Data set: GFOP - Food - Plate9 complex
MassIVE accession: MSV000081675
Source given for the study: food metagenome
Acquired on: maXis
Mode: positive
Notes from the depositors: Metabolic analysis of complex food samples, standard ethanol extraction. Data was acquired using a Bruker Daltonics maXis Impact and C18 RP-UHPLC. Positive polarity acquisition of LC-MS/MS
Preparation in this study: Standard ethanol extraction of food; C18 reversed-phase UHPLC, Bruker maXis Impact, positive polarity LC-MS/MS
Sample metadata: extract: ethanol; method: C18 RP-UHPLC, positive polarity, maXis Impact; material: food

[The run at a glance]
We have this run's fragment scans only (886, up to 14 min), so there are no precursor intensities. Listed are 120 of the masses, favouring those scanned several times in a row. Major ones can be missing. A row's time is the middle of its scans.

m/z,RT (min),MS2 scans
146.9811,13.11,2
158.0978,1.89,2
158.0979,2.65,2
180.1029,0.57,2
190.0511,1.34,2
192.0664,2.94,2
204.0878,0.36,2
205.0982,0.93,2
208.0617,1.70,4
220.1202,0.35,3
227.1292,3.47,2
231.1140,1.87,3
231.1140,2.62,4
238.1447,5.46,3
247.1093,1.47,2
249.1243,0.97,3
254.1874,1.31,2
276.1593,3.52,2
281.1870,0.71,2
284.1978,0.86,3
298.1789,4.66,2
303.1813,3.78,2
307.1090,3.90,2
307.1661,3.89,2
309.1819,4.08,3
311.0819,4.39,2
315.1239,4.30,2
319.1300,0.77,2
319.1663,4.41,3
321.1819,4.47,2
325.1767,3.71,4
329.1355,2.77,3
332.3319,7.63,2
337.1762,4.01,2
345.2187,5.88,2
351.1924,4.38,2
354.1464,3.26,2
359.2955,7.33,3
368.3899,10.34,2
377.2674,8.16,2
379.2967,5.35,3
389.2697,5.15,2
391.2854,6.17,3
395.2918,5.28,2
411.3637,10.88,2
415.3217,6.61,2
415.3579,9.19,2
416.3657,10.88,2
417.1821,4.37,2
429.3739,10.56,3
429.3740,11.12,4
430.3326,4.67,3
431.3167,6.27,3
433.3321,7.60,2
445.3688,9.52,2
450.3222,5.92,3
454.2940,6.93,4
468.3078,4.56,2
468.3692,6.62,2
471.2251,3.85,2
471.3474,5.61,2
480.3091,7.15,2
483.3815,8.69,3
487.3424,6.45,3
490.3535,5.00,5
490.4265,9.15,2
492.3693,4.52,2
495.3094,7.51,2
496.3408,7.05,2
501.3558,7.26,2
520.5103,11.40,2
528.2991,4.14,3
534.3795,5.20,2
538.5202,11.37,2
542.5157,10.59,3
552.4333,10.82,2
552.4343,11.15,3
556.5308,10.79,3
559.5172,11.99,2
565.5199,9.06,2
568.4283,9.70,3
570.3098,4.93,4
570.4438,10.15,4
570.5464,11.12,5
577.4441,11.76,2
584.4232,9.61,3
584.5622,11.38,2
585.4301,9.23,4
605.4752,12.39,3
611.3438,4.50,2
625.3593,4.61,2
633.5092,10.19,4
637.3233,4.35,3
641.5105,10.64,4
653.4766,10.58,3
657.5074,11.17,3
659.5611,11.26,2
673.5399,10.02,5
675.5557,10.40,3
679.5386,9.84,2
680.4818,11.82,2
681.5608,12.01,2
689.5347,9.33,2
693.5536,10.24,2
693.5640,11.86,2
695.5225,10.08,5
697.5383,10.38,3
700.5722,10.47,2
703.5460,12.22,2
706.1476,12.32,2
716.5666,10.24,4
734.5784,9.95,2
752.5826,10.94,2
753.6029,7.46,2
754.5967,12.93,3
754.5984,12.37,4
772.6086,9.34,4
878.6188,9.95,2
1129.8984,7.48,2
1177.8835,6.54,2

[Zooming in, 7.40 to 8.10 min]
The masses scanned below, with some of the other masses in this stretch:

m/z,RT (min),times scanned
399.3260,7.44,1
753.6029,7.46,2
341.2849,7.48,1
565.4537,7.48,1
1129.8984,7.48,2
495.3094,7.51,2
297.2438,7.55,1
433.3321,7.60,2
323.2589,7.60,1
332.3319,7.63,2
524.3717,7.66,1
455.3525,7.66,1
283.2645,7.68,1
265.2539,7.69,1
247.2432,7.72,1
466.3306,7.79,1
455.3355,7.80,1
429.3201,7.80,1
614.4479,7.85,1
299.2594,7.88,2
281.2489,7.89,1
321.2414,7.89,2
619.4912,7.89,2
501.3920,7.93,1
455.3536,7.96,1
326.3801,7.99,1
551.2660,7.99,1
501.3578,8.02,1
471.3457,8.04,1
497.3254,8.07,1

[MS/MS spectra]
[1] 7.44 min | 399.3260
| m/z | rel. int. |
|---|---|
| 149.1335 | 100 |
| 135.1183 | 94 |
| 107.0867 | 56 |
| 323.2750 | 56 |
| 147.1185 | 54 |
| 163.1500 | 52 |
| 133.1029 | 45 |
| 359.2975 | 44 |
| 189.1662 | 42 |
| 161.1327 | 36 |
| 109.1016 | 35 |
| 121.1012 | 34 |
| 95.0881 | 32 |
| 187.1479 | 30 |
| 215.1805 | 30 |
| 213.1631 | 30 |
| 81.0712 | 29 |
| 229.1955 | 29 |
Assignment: Ion formula C27H43O2+; adduct and structure open. Confidence 1.00. Class: Steroids and steroid derivatives.
Peak formulas, by exact mass: 81.0712: C6H9+; 107.0867: C8H11+; 109.1016: C8H13+; 121.1012: C9H13+; 133.1029: C10H13+; 135.1183: C10H15+; 147.1185: C11H15+; 149.1335: C11H17+; 161.1327: C12H17+; 163.1500: C12H19+; 215.1805: C16H23+; 229.1955: C17H25+; 323.2750: C24H35+ loss of C3H8O2; 359.2975: C24H39O2+ loss of C3H4

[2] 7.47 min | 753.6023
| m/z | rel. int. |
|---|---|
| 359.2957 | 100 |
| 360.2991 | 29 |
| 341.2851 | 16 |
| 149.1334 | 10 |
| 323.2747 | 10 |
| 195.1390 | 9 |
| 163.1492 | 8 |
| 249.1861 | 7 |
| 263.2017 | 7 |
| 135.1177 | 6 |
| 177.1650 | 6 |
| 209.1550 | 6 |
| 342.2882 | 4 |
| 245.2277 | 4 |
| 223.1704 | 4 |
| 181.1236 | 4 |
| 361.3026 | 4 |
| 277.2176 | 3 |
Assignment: Ion formula C48H81O6+; adduct and structure open. Confidence 1.00. Class: Steroids and steroid derivatives.
Peak formulas, by exact mass: 135.1177: C10H15+; 149.1334: C11H17+; 163.1492: C12H19+; 177.1650: C13H21+; 195.1390: C12H19O2+; 209.1550: C13H21O2+; 245.2277: C18H29+; 249.1861: C16H25O2+; 263.2017: C17H27O2+; 323.2747: C24H35+; 341.2851: C24H37O+; 359.2957: C24H39O2+

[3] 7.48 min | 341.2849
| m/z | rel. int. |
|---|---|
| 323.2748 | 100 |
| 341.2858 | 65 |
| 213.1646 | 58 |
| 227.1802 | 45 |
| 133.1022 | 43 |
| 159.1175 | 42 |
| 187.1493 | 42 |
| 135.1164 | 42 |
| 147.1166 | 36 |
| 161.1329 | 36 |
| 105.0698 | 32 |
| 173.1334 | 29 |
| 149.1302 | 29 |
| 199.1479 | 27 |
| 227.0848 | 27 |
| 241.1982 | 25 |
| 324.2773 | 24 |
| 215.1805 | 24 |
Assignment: Ion formula C24H37O+; adduct and structure open. Confidence 1.00. Class: Steroids and steroid derivatives.
Peak formulas, by exact mass: 105.0698: C8H9+; 133.1022: C10H13+; 159.1175: C12H15+; 161.1329: C12H17+; 173.1334: C13H17+; 187.1493: C14H19+; 213.1646: C16H21+; 215.1805: C16H23+; 227.1802: C17H23+; 323.2748: C24H35+ loss of H2O; 341.2858: C24H37O+ precursor

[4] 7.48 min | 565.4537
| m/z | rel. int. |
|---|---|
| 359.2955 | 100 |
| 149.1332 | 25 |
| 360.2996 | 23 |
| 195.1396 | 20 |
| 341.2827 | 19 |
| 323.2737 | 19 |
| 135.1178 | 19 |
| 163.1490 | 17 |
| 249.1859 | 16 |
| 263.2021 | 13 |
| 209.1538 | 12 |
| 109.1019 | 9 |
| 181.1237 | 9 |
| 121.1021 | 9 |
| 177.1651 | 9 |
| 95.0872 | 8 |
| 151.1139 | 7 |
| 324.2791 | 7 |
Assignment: Small ions: 163.1490 C12H19+, 149.1332 C11H17+, 135.1178 C10H15+, 121.1021 C9H13+, 109.1019 C8H13+. Formula: undetermined. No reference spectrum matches.

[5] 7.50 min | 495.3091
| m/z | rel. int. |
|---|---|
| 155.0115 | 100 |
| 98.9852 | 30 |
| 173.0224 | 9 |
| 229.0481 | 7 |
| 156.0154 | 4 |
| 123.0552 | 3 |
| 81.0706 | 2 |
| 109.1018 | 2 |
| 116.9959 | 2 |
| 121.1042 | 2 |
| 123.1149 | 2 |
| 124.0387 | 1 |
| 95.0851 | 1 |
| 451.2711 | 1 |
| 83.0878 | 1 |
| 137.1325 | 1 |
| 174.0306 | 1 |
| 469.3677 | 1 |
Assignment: Likely formula C24H47O8P ([M+H]+, ion C24H48O8P+). Confidence 0.97. Class: Glycerophospholipids.
Peak formulas, by exact mass: 98.9852: H4O4P+; 155.0115: C3H8O5P+; 173.0224: C3H10O6P+; 229.0481: C6H14O7P+

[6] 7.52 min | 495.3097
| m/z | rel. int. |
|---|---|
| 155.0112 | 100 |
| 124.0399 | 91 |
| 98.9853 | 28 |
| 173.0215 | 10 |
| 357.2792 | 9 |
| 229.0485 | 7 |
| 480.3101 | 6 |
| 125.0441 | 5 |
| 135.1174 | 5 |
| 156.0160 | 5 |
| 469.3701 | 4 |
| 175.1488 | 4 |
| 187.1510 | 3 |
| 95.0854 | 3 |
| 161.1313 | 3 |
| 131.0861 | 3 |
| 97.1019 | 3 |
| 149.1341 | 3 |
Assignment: A weak lead: LPG O-18:2, C24H47O8P, [M+H]+. Confidence 0.54.
Peak formulas, by exact mass: 98.9853: H4O4P+; 135.1174: C10H15+; 155.0112: C3H8O5P+; 173.0215: C3H10O6P+; 229.0485: C6H14O7P+

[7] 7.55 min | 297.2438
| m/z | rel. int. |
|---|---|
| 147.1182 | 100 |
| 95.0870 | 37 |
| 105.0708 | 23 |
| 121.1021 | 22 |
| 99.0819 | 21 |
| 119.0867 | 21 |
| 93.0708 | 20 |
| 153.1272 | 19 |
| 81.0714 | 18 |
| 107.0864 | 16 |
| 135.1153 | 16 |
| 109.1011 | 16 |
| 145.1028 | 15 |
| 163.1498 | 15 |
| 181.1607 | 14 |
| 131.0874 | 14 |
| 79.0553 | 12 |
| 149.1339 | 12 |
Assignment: Likely formula C18H32O3 ([M+H]+, ion C18H33O3+). Confidence 0.80.
Peak formulas, by exact mass: 79.0553: C6H7+; 81.0714: C6H9+; 93.0708: C7H9+; 95.0870: C7H11+; 99.0819: C6H11O+; 105.0708: C8H9+; 107.0864: C8H11+; 109.1011: C8H13+; 119.0867: C9H11+; 121.1021: C9H13+; 145.1028: C11H13+; 147.1182: C11H15+; 149.1339: C11H17+; 163.1498: C12H19+; 181.1607: C12H21O+

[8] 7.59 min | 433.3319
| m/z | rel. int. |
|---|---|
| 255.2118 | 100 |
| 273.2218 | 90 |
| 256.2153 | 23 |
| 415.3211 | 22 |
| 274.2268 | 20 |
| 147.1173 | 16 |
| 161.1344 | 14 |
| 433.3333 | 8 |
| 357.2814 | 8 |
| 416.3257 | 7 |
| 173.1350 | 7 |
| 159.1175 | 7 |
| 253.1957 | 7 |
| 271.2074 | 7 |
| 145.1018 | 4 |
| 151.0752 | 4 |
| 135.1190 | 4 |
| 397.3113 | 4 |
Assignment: Ion formula C27H45O4+; adduct and structure open. Confidence 1.00.
Peak formulas, by exact mass: 145.1018: C11H13+; 147.1173: C11H15+; 159.1175: C12H15+; 161.1344: C12H17+; 255.2118: C19H27+; 271.2074: C19H27O+; 273.2218: C19H29O+; 357.2814: C24H37O2+ loss of C3H8O2; 415.3211: C27H43O3+ loss of H2O; 433.3333: C27H45O4+ precursor

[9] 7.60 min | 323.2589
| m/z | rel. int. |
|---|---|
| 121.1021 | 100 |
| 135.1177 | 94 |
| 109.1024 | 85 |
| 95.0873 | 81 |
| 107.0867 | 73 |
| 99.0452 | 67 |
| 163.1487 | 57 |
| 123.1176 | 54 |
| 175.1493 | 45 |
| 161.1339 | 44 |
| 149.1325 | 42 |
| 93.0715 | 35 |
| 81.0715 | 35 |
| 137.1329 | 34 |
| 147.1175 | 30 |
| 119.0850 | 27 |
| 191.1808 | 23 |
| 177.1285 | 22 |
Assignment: Ion formula C20H35O3+; adduct and structure open. Confidence 1.00.
Peak formulas, by exact mass: 99.0452: C5H7O2+; 107.0867: C8H11+; 109.1024: C8H13+; 121.1021: C9H13+; 123.1176: C9H15+; 135.1177: C10H15+; 137.1329: C10H17+; 147.1175: C11H15+; 149.1325: C11H17+; 161.1339: C12H17+; 163.1487: C12H19+; 175.1493: C13H19+; 177.1285: C12H17O+; 191.1808: C14H23+

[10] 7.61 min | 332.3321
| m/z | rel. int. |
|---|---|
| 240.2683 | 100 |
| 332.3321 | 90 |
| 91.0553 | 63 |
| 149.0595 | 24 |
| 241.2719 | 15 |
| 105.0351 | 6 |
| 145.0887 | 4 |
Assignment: Ion formula C23H42N+; adduct and structure open.

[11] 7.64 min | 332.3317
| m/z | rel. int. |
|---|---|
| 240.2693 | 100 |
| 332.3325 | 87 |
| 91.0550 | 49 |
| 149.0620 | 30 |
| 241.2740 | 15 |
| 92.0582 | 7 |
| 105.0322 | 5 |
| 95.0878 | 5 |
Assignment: Ion formula C23H42N+; adduct and structure open. Confidence 1.00. Class: Benzene and substituted derivatives.
Peak formulas, by exact mass: 91.0550: C7H7+; 240.2693: C16H34N+ loss of C7H8; 332.3325: C23H42N+ precursor

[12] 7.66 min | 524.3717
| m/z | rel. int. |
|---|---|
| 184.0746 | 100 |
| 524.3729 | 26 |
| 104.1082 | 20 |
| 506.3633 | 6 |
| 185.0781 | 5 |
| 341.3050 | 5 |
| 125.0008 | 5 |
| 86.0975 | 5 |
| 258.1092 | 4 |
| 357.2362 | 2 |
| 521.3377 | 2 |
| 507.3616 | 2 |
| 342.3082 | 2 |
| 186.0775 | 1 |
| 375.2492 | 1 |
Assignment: [M+H]+ of LPC 18:0, C26H54NO7P (rule-based lipid annotation).
Peak formulas, by exact mass: 86.0975: C5H12N+; 104.1082: C5H14NO+; 125.0008: C2H6O4P+; 184.0746: C5H15NO4P+; 506.3633: C26H53NO6P+ loss of H2O; 524.3729: C26H55NO7P+ precursor

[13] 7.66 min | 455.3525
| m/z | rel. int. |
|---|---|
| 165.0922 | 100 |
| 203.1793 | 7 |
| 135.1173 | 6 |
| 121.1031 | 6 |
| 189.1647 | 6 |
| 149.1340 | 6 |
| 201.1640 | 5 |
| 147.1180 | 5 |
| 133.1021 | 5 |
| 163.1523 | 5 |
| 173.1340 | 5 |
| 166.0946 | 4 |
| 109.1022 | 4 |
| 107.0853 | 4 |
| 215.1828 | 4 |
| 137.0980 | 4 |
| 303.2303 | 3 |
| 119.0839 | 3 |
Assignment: Ion formula C30H47O3+; adduct and structure open. Confidence 0.99. Class: Prenol lipids.
Peak formulas, by exact mass: 109.1022: C8H13+; 133.1021: C10H13+; 135.1173: C10H15+; 147.1180: C11H15+; 149.1340: C11H17+; 165.0922: C10H13O2+; 173.1340: C13H17+; 189.1647: C14H21+; 201.1640: C15H21+

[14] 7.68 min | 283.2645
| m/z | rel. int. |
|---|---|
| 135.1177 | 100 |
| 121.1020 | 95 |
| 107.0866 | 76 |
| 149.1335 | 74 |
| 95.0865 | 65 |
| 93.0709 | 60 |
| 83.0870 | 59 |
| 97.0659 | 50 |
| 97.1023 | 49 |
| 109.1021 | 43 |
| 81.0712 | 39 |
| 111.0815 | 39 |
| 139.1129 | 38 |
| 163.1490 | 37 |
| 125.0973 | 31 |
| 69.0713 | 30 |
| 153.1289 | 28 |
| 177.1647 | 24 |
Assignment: Ion formula C18H35O2+; adduct and structure open. Confidence 1.00. Class: Fatty Acyls.
Peak formulas, by exact mass: 81.0712: C6H9+; 83.0870: C6H11+; 93.0709: C7H9+; 95.0865: C7H11+; 97.0659: C6H9O+; 97.1023: C7H13+; 107.0866: C8H11+; 109.1021: C8H13+; 111.0815: C7H11O+; 121.1020: C9H13+; 125.0973: C8H13O+; 135.1177: C10H15+; 139.1129: C9H15O+; 149.1335: C11H17+; 153.1289: C10H17O+

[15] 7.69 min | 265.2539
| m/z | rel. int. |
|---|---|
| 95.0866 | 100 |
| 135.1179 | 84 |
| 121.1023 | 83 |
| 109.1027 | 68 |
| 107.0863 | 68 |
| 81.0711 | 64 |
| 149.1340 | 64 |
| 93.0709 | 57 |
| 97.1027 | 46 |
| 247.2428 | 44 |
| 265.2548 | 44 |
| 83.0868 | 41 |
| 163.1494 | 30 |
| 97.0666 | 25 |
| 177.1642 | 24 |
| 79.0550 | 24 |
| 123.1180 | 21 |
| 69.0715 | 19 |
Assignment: Ion formula C18H33O+; adduct and structure open. Confidence 1.00.
Peak formulas, by exact mass: 79.0550: C6H7+; 81.0711: C6H9+; 83.0868: C6H11+; 93.0709: C7H9+; 95.0866: C7H11+; 97.1027: C7H13+; 107.0863: C8H11+; 109.1027: C8H13+; 121.1023: C9H13+; 123.1180: C9H15+; 135.1179: C10H15+; 149.1340: C11H17+; 163.1494: C12H19+; 177.1642: C13H21+ loss of C5H12O; 247.2428: C18H31+ loss of H2O; 265.2548: C18H33O+ precursor

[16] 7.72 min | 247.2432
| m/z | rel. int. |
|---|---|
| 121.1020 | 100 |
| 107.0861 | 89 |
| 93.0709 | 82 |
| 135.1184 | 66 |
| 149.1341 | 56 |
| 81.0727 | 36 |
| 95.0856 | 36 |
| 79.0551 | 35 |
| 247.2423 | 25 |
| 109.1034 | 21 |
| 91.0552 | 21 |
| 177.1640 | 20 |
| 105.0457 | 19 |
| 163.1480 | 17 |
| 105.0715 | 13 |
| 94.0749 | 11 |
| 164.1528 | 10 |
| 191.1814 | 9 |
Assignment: Ion formula C18H31+; adduct and structure open. Confidence 1.00.
Peak formulas, by exact mass: 79.0551: C6H7+; 91.0552: C7H7+; 93.0709: C7H9+; 95.0856: C7H11+; 105.0715: C8H9+; 107.0861: C8H11+; 121.1020: C9H13+; 135.1184: C10H15+; 149.1341: C11H17+ loss of C7H14; 177.1640: C13H21+ loss of C5H10; 191.1814: C14H23+ loss of C4H8; 247.2423: C18H31+ precursor

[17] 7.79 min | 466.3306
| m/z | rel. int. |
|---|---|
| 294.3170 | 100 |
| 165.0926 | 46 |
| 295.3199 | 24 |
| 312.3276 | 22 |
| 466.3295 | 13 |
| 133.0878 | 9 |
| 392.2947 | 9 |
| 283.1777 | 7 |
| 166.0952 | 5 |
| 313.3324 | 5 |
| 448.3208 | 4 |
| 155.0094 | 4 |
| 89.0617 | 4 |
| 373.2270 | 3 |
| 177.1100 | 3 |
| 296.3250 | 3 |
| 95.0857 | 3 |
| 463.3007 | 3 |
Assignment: Likely formula C23H48NO6P ([M+H]+, ion C23H49NO6P+). Confidence 0.93. Class: Glycerophospholipids.
Peak formulas, by exact mass: 165.0926: C10H13O2+; 294.3170: C20H40N+; 312.3276: C20H42NO+; 392.2947: C20H43NO4P+ loss of C3H6O2; 448.3208: C23H47NO5P+ loss of H2O; 466.3295: C23H49NO6P+ precursor
Possible structures for C23H48NO6P [M+H]+ (probability): CCCCCCCCC=CCCCCCCCCNCCOP(=O)(O)OCC(O)CO (in silico): 0.09; none of these: 0.91

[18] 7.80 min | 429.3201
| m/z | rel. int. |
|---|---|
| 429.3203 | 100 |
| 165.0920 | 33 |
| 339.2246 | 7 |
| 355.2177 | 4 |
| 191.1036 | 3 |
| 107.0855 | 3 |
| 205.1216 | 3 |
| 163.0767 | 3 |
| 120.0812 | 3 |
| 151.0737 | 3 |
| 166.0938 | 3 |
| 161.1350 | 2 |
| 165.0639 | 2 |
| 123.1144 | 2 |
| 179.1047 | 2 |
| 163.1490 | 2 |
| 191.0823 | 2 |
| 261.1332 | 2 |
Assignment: Small ions: 163.1490 C12H19+, 120.0812 C8H10N+, 107.0855 C8H11+. Formula: undetermined. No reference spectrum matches.

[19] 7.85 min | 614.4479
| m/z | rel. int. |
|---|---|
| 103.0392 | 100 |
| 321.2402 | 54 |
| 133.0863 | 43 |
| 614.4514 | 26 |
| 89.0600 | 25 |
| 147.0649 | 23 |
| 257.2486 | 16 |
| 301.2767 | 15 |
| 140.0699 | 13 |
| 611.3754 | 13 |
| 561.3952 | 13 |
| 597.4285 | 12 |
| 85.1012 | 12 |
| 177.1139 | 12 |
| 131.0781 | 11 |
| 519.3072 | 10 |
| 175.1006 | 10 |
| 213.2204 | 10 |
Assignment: Ion formula C30H64NO11+; adduct and structure open. Confidence 0.91.
Peak formulas, by exact mass: 85.1012: C6H13+; 89.0600: C4H9O2+; 103.0392: C4H7O3+; 133.0863: C6H13O3+; 175.1006: C11H13NO+•; 177.1139: C8H17O4+; 257.2486: C16H33O2+; 301.2767: C18H37O3+; 614.4514: C30H64NO11+ precursor

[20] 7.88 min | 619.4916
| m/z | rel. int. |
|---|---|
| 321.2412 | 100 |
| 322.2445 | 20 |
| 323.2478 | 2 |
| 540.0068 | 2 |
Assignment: Tentative composition C36H68NaO6+. Confidence 0.82.
Peak formulas, by exact mass: 321.2412: C18H34NaO3+

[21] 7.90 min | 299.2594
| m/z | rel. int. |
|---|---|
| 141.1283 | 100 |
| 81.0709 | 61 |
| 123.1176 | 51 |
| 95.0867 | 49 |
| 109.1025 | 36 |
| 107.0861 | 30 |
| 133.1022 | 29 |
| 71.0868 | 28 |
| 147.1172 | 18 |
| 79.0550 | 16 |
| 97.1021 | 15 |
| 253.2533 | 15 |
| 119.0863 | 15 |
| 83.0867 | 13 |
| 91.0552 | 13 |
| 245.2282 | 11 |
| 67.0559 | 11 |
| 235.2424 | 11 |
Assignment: Tentatively 10-Oxooctadecanoic acid, CCCCCCCCC(=O)CCCCCCCCC(=O)O (C18H34O3, [M+H]+). Confidence 0.65.
Peak formulas, by exact mass: 71.0868: C5H11+; 79.0550: C6H7+; 81.0709: C6H9+; 83.0867: C6H11+; 91.0552: C7H7+; 95.0867: C7H11+; 97.1021: C7H13+; 107.0861: C8H11+; 109.1025: C8H13+; 119.0863: C9H11+; 123.1176: C9H15+; 133.1022: C10H13+; 141.1283: C9H17O+; 147.1172: C11H15+; 235.2424: C17H31+ loss of CH2O2 + H2O; 245.2282: C18H29+ loss of 3 H2O; 253.2533: C17H33O+ loss of CH2O2
Possible structures for C18H34O3 [M+H]+ (probability): 10-Oxooctadecanoic acid, CCCCCCCCC(=O)CCCCCCCCC(=O)O: 0.65; none of these: 0.35

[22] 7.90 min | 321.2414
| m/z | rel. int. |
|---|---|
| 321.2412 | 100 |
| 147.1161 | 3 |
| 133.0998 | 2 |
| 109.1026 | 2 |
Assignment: Elutes with scan 21, and the two masses fit one molecule, C18H34O3, as [M+H]+ there and [M+Na]+ here. So this ion is probably C18H34NaO3+.
Peak formulas, by exact mass: 109.1026: C8H13+; 321.2412: C18H34NaO3+ precursor

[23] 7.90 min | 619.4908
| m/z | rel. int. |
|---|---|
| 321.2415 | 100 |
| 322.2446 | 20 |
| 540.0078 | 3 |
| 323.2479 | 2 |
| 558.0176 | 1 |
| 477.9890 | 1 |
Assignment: Elutes with scan 21, and together they fit one molecule, C18H34O3, as [M+H]+ there and [2M+Na]+ here. So this ion is probably C36H68NaO6+.
Peak formulas, by exact mass: 321.2415: C18H34NaO3+

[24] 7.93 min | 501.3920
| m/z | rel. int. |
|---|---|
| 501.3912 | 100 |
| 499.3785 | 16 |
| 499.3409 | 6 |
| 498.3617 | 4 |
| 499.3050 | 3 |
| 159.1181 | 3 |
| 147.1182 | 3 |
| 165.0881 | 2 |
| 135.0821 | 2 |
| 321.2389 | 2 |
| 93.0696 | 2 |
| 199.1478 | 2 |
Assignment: Small ions: 159.1181 C12H15+, 147.1182 C11H15+, 135.0821 C9H11O+, 93.0696 C7H9+. Formula: undetermined. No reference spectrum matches.

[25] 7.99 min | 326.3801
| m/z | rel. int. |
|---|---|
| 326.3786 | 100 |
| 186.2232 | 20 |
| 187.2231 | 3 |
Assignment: Didecyl-dimethylammonium, CCCCCCCCCC[N+](C)(C)CCCCCCCCCC or a close isomer (C22H48N, [M]+). Confidence 0.96. Class: Organonitrogen compounds.
Peak formulas, by exact mass: 186.2232: C12H28N+; 326.3786: C22H48N+ precursor

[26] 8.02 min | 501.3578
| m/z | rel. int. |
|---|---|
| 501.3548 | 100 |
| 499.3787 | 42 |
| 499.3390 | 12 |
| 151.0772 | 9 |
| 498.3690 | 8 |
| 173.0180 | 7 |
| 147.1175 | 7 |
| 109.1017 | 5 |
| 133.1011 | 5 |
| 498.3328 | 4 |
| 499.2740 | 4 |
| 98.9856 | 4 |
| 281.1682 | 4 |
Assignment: Small ions: 151.0772 C9H11O2+, 147.1175 C11H15+, 133.1011 C10H13+, 109.1017 C8H13+. Formula: undetermined. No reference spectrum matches.

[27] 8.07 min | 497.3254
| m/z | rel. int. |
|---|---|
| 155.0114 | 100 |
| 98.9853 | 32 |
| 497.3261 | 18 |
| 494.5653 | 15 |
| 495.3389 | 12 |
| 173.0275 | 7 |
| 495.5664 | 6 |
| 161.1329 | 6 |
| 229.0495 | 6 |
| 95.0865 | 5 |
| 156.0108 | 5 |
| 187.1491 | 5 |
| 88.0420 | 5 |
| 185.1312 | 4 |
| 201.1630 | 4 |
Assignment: A weak lead: LPG O-18:1, C24H49O8P, [M+H]+. Confidence 0.53.
Peak formulas, by exact mass: 95.0865: C7H11+; 98.9853: H4O4P+; 155.0114: C3H8O5P+; 161.1329: C12H17+; 187.1491: C14H19+; 229.0495: C6H14O7P+; 497.3261: C24H50O8P+ precursor

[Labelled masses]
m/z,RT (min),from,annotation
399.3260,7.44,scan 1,C27H43O2+
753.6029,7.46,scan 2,C48H81O6+
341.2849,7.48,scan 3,C24H37O+
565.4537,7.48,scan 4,no label
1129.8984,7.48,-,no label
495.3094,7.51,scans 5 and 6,"tentatively LPG O-18:2, C24H47O8P [M+H]+"
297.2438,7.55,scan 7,probably C18H32O3 [M+H]+
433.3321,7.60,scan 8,C27H45O4+
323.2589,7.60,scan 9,C20H35O3+
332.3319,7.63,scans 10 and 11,probably C23H42N+
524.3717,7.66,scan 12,"LPC 18:0, C26H54NO7P [M+H]+"
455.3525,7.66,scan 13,C30H47O3+
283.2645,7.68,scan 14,C18H35O2+
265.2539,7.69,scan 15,C18H33O+
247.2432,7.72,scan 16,C18H31+
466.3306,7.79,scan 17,probably C23H48NO6P [M+H]+
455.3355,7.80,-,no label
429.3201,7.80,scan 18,no label
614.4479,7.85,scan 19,C30H64NO11+
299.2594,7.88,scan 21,"tentatively 10-Oxooctadecanoic acid, C18H34O3 [M+H]+"
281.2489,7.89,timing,probably [M+H-H2O]+ of the molecule that gives 299.2594 (tentatively 10-Oxooctadecanoic acid)
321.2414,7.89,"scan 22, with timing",probably [M+Na]+ of the molecule that gives 299.2594 (tentatively 10-Oxooctadecanoic acid)
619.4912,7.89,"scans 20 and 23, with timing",probably [2M+Na]+ of the molecule that gives 299.2594 (tentatively 10-Oxooctadecanoic acid)
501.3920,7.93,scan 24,no label
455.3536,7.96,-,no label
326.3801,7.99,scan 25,"Didecyl-dimethylammonium or an isomer, C22H48N [M]+, usually a lab contaminant"
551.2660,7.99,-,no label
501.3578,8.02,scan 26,no label
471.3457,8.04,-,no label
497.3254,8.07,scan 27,"tentatively LPG O-18:1, C24H49O8P [M+H]+"

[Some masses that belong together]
- At 7.88 min, 4 masses probably come from one molecule, tentatively 10-Oxooctadecanoic acid (C18H34O3): 299.2594 [M+H]+, 321.2414 [M+Na]+, 281.2489 [M+H-H2O]+ and 619.4912 [2M+Na]+.